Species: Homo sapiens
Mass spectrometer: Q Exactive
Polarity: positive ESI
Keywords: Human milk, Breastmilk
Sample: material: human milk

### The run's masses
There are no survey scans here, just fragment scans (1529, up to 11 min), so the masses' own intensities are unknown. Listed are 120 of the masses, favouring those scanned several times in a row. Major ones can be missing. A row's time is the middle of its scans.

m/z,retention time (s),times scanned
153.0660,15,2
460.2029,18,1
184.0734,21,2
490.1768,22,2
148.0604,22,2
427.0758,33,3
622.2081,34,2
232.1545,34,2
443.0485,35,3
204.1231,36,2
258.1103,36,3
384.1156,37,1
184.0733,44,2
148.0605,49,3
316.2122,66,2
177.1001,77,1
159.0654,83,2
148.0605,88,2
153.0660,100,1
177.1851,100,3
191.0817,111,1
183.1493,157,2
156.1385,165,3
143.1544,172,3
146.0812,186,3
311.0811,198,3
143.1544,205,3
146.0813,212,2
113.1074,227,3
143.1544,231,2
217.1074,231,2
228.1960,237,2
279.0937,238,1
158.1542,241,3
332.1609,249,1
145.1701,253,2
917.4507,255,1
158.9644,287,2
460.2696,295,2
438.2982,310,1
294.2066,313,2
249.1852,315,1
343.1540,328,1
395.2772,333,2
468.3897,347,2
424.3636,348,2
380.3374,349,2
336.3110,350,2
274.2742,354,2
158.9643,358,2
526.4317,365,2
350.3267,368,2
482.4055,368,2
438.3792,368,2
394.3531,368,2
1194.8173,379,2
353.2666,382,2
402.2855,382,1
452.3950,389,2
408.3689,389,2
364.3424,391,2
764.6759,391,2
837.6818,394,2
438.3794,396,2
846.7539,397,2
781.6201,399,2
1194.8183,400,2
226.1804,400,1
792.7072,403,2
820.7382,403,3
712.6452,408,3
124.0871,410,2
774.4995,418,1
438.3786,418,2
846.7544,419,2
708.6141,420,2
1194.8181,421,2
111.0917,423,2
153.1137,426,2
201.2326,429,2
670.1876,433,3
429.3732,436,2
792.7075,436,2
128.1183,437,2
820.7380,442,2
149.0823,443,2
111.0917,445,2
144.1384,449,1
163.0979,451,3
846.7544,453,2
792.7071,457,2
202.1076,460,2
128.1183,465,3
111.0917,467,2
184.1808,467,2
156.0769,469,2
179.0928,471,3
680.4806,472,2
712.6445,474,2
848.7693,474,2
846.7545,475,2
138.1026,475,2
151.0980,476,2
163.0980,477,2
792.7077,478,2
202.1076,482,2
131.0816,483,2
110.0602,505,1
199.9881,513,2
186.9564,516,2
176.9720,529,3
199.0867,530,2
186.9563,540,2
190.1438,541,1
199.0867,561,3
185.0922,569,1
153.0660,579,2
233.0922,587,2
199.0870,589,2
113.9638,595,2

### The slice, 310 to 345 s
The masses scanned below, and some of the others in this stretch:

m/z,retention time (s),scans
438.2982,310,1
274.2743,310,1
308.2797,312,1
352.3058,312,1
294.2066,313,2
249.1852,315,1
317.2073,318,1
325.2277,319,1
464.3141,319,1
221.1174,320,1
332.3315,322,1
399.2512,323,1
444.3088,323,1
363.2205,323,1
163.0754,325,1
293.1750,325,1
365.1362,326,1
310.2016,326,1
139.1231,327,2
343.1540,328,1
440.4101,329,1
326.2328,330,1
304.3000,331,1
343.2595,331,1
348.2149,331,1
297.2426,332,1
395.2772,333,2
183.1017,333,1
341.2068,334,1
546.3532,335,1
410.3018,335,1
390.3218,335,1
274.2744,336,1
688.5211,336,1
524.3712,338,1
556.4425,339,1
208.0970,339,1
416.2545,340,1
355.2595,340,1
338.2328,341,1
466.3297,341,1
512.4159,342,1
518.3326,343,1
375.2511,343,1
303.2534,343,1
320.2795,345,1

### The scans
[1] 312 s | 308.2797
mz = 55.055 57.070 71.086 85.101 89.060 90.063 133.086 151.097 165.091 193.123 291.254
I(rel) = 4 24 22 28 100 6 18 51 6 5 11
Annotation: Fragments: 151.097 C6H15O4+, 85.101 C6H13+, 71.086 C5H11+, 57.070 C4H9+. C16H38NO4+; most likely C16H34O4 as [M+NH4]+. No structure assigned. Class: Organooxygen compounds.
Chance of each structure for C16H34O4 [M+NH4]+:
2-[2-(2-decoxyethoxy)ethoxy]ethanol, CCCCCCCCCCOCCOCCOCCO (0.49)
2-[2-[2-(8-methylnonoxy)ethoxy]ethoxy]ethanol, CC(C)CCCCCCCOCCOCCOCCO (0.14)
2-[2-[2-(3-methylnonoxy)ethoxy]ethoxy]ethanol, CCCCCCC(C)CCOCCOCCOCCO (0.06)
2-[2-[2-(7-methylnonoxy)ethoxy]ethoxy]ethanol, CCC(C)CCCCCCOCCOCCOCCO (0.04)
none of these (0.27)

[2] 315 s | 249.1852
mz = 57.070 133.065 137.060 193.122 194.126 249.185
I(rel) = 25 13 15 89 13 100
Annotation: The ion is C16H25O2+.

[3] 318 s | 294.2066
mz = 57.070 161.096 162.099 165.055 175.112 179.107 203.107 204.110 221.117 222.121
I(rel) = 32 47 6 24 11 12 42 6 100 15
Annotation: The ion is C17H28NO3+. Class: Benzene and substituted derivatives.

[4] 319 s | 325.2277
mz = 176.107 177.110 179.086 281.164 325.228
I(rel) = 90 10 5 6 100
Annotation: The ion is C21H29N2O+.

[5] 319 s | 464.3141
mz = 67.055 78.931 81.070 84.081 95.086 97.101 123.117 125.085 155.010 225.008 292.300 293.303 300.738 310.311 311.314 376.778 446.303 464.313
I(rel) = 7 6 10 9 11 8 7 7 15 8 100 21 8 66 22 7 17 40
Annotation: Assigned product ions: 446.303 C23H45NO5P+, 310.311 C20H40NO+, 292.300 C20H38N+, 155.010 C3H8O5P+. Tentative: LPE O-18:2 (C23H46NO6P, [M+H]+). (ether lysophosphatidylethanolamine)

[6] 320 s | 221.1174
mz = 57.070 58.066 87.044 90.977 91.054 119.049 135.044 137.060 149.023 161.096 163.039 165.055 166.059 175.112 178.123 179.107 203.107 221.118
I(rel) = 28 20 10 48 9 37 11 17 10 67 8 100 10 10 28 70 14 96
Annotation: The ion is C13H17O3+.

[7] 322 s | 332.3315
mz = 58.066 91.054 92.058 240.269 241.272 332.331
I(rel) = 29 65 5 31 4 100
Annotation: Fragments: 240.269 C16H34N+, 91.054 C7H7+, 58.066 C3H8N+. The ion is C23H42N+. Class: Benzene and substituted derivatives.

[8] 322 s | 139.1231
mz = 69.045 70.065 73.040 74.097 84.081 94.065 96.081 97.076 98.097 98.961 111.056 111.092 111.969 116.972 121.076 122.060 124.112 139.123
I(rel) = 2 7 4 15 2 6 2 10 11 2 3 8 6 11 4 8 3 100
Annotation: Losses from the precursor: C2H4 to 111.092, C3H6 to 97.076, C2H7N to 94.065. Best ion formula, uncertain: C8H15N2+.

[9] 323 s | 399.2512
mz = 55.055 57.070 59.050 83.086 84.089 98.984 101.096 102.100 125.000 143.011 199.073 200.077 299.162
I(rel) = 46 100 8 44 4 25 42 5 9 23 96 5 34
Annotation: Tri(butoxyethyl)phosphate, CCCCOCCOP(=O)(OCCOCCCC)OCCOCCCC; C18H39O7P, [M+H]+. No standard was run. Class: Organic phosphoric acids and derivatives.
Chance of each structure for C18H39O7P [M+H]+:
Tri(butoxyethyl)phosphate, CCCCOCCOP(=O)(OCCOCCCC)OCCOCCCC (0.97)
none of these (0.03)

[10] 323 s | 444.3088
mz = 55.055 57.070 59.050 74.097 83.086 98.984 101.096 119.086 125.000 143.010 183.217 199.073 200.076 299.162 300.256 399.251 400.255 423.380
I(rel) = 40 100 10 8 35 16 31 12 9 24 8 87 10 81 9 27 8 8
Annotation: Losses from the precursor: C2H7N to 399.251. Assigned ions: 299.162 C12H28O6P+, 199.073 C6H16O5P+, 57.070 C4H9+, 55.055 C4H7+. C20H47NO7P+; most likely C20H43O7P as [M+NH4]+. No structure assigned.

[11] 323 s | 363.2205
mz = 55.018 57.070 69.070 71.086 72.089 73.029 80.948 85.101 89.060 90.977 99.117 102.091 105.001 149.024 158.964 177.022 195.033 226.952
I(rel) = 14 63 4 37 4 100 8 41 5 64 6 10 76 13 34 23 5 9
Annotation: Best ion formula, uncertain: C18H35O5S+.

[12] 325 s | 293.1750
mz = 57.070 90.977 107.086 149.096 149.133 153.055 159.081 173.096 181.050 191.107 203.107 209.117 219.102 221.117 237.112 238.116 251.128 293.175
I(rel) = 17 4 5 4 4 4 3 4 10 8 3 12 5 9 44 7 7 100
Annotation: C17H25O4+; most likely C17H24O4 as [M+H]+. No structure assigned.

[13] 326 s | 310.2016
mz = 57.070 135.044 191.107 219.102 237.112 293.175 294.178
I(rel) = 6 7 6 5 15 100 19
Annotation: Comes out with scan 12, and together they fit one molecule, C17H24O4, as [M+H]+ there and [M+NH4]+ here. So this ion is probably C17H28NO4+.

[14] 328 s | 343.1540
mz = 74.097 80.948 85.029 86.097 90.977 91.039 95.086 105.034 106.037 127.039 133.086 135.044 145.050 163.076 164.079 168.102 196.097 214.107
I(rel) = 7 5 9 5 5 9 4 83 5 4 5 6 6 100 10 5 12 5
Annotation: The ion is C20H23O5+. Class: Benzene and substituted derivatives.

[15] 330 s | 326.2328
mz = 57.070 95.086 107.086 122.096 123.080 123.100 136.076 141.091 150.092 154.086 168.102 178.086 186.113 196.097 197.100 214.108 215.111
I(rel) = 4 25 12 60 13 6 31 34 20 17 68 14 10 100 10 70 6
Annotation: C18H32NO4+; most likely C18H31NO4 as [M+H]+. No structure assigned.

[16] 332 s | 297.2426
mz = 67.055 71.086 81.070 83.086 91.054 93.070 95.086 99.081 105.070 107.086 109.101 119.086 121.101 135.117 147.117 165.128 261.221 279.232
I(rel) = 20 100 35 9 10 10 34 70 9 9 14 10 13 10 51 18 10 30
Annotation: The ion is C18H33O3+.

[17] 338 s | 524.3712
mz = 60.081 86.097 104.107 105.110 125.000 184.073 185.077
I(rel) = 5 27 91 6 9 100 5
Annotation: Fragment formulas: 184.073 C5H15NO4P+, 125.000 C2H6O4P+, 104.107 C5H14NO+, 86.097 C5H12N+, 60.081 C3H10N+. Level 3: LPC 18:0 | C26H54NO7P | [M+H]+. Branching and the place of the chain on the backbone are not determined.

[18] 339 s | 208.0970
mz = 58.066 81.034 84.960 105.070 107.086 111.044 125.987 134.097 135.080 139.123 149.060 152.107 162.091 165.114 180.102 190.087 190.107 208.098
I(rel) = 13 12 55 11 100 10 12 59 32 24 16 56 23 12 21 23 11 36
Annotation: The ion is C11H14NO3+.

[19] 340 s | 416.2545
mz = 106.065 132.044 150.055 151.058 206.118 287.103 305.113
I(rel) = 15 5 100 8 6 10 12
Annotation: C23H34N3O4+; most likely C23H30N2O4 as [M+NH4]+. No structure assigned.
Chance of each structure for C23H30N2O4 [M+NH4]+:
CC(C)COC(=O)Nc1ccc(Cc2ccc(NC(=O)OCC(C)C)cc2)cc1 (0.10)
CC(C)(C)OC(=O)Nc1ccc(Cc2ccc(NC(=O)OC(C)(C)C)cc2)cc1 (0.09)
CCC(C)OC(=O)Nc1ccc(Cc2ccc(NC(=O)OC(C)CC)cc2)cc1 (0.06)
CCCCOC(=O)Nc1ccc(Cc2ccc(NC(=O)OCCCC)cc2)cc1 (0.05)
CC(C)(C)OC(=O)c1cc(Cc2ccc(N)c(C(=O)OC(C)(C)C)c2)ccc1N (0.03)
none of these (0.67)

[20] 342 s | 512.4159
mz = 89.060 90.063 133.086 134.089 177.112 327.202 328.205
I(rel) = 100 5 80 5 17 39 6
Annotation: Fragments: 133.086 C6H13O3+, 89.060 C4H9O2+. C26H58NO8+; most likely C26H54O8 as [M+NH4]+. No structure assigned. Class: Organooxygen compounds.

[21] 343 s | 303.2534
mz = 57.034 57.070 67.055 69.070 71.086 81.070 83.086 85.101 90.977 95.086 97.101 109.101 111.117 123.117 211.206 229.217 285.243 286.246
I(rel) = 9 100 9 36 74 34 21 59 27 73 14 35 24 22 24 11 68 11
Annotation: MG 14:0, C17H34O4, [M+H]+ (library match).

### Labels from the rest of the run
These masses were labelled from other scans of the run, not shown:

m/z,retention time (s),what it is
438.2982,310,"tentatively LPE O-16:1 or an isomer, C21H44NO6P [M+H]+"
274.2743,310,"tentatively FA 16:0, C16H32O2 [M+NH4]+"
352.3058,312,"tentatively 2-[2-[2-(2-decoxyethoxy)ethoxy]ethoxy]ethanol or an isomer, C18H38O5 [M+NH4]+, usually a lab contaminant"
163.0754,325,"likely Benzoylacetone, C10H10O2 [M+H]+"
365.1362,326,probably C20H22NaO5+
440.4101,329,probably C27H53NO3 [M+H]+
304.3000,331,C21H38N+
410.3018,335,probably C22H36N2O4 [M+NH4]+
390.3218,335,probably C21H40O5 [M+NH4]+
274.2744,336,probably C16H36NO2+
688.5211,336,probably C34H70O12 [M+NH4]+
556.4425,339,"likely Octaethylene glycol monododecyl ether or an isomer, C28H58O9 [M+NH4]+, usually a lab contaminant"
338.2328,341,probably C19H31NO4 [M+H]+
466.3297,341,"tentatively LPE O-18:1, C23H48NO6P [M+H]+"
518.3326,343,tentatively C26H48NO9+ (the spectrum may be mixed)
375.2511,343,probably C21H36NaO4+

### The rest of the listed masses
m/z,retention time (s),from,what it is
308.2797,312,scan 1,probably C16H34O4 [M+NH4]+
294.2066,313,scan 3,C17H28NO3+
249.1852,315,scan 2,C16H25O2+
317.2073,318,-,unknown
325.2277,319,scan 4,C21H29N2O+
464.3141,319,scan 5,"tentatively LPE O-18:2 or an isomer, C23H46NO6P [M+H]+"
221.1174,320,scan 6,C13H17O3+
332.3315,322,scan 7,C23H42N+
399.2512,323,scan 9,"Tri(butoxyethyl)phosphate, C18H39O7P [M+H]+, usually a lab contaminant"
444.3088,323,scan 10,probably C20H43O7P [M+NH4]+
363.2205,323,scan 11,tentatively C18H35O5S+
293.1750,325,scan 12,probably C17H24O4 [M+H]+
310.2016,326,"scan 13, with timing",probably [M+NH4]+ of the molecule that gives 293.1750 (C17H24O4)
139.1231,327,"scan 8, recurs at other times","tentatively C8H15N2+ (perhaps background, or a peak's tail)"
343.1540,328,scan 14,C20H23O5+
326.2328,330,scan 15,probably C18H31NO4 [M+H]+
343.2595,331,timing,probably [M+NH4]+ of the molecule that gives 326.2328 (C18H31NO4)
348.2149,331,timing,probably [M+Na]+ of the molecule that gives 326.2328 (C18H31NO4)
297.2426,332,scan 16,C18H33O3+
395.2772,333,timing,probably [M+Na]+ of the molecule that gives 390.3218 (C21H40O5)
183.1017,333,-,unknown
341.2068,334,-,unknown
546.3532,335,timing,probably [M+Na]+ of the molecule that gives 524.3712 (LPC 18:0)
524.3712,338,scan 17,"LPC 18:0, C26H54NO7P [M+H]+"
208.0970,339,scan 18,C11H14NO3+
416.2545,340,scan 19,probably C23H30N2O4 [M+NH4]+
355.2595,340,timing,probably [M+NH4]+ of the molecule that gives 338.2328 (C19H31NO4)
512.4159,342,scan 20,"probably C26H54O8 [M+NH4]+, in a PEG-type series, so probably a contaminant"
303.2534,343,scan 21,"putatively MG 14:0, C17H34O4 [M+H]+"
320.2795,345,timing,probably [M+NH4]+ of the molecule that gives 303.2534 (putatively MG 14:0)

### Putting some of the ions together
- At 325 s, 2 masses probably come from one molecule, C17H24O4: 293.1750 [M+H]+ and 310.2016 [M+NH4]+.
- At 330 s, 3 masses probably come from one molecule, C18H31NO4: 326.2328 [M+H]+, 348.2149 [M+Na]+ and 343.2595 [M+NH4]+.
- At 335 s, 2 masses probably come from one molecule, C21H40O5: 390.3218 [M+NH4]+ and 395.2772 [M+Na]+.
- At 338 s, 2 masses probably come from one molecule, LPC 18:0 (C26H54NO7P): 524.3712 [M+H]+ and 546.3532 [M+Na]+.
- At 341 s, 2 masses probably come from one molecule, C19H31NO4: 338.2328 [M+H]+ and 355.2595 [M+NH4]+.
- At 343 s, 2 masses probably come from one molecule, putatively MG 14:0 (C17H34O4): 303.2534 [M+H]+ and 320.2795 [M+NH4]+.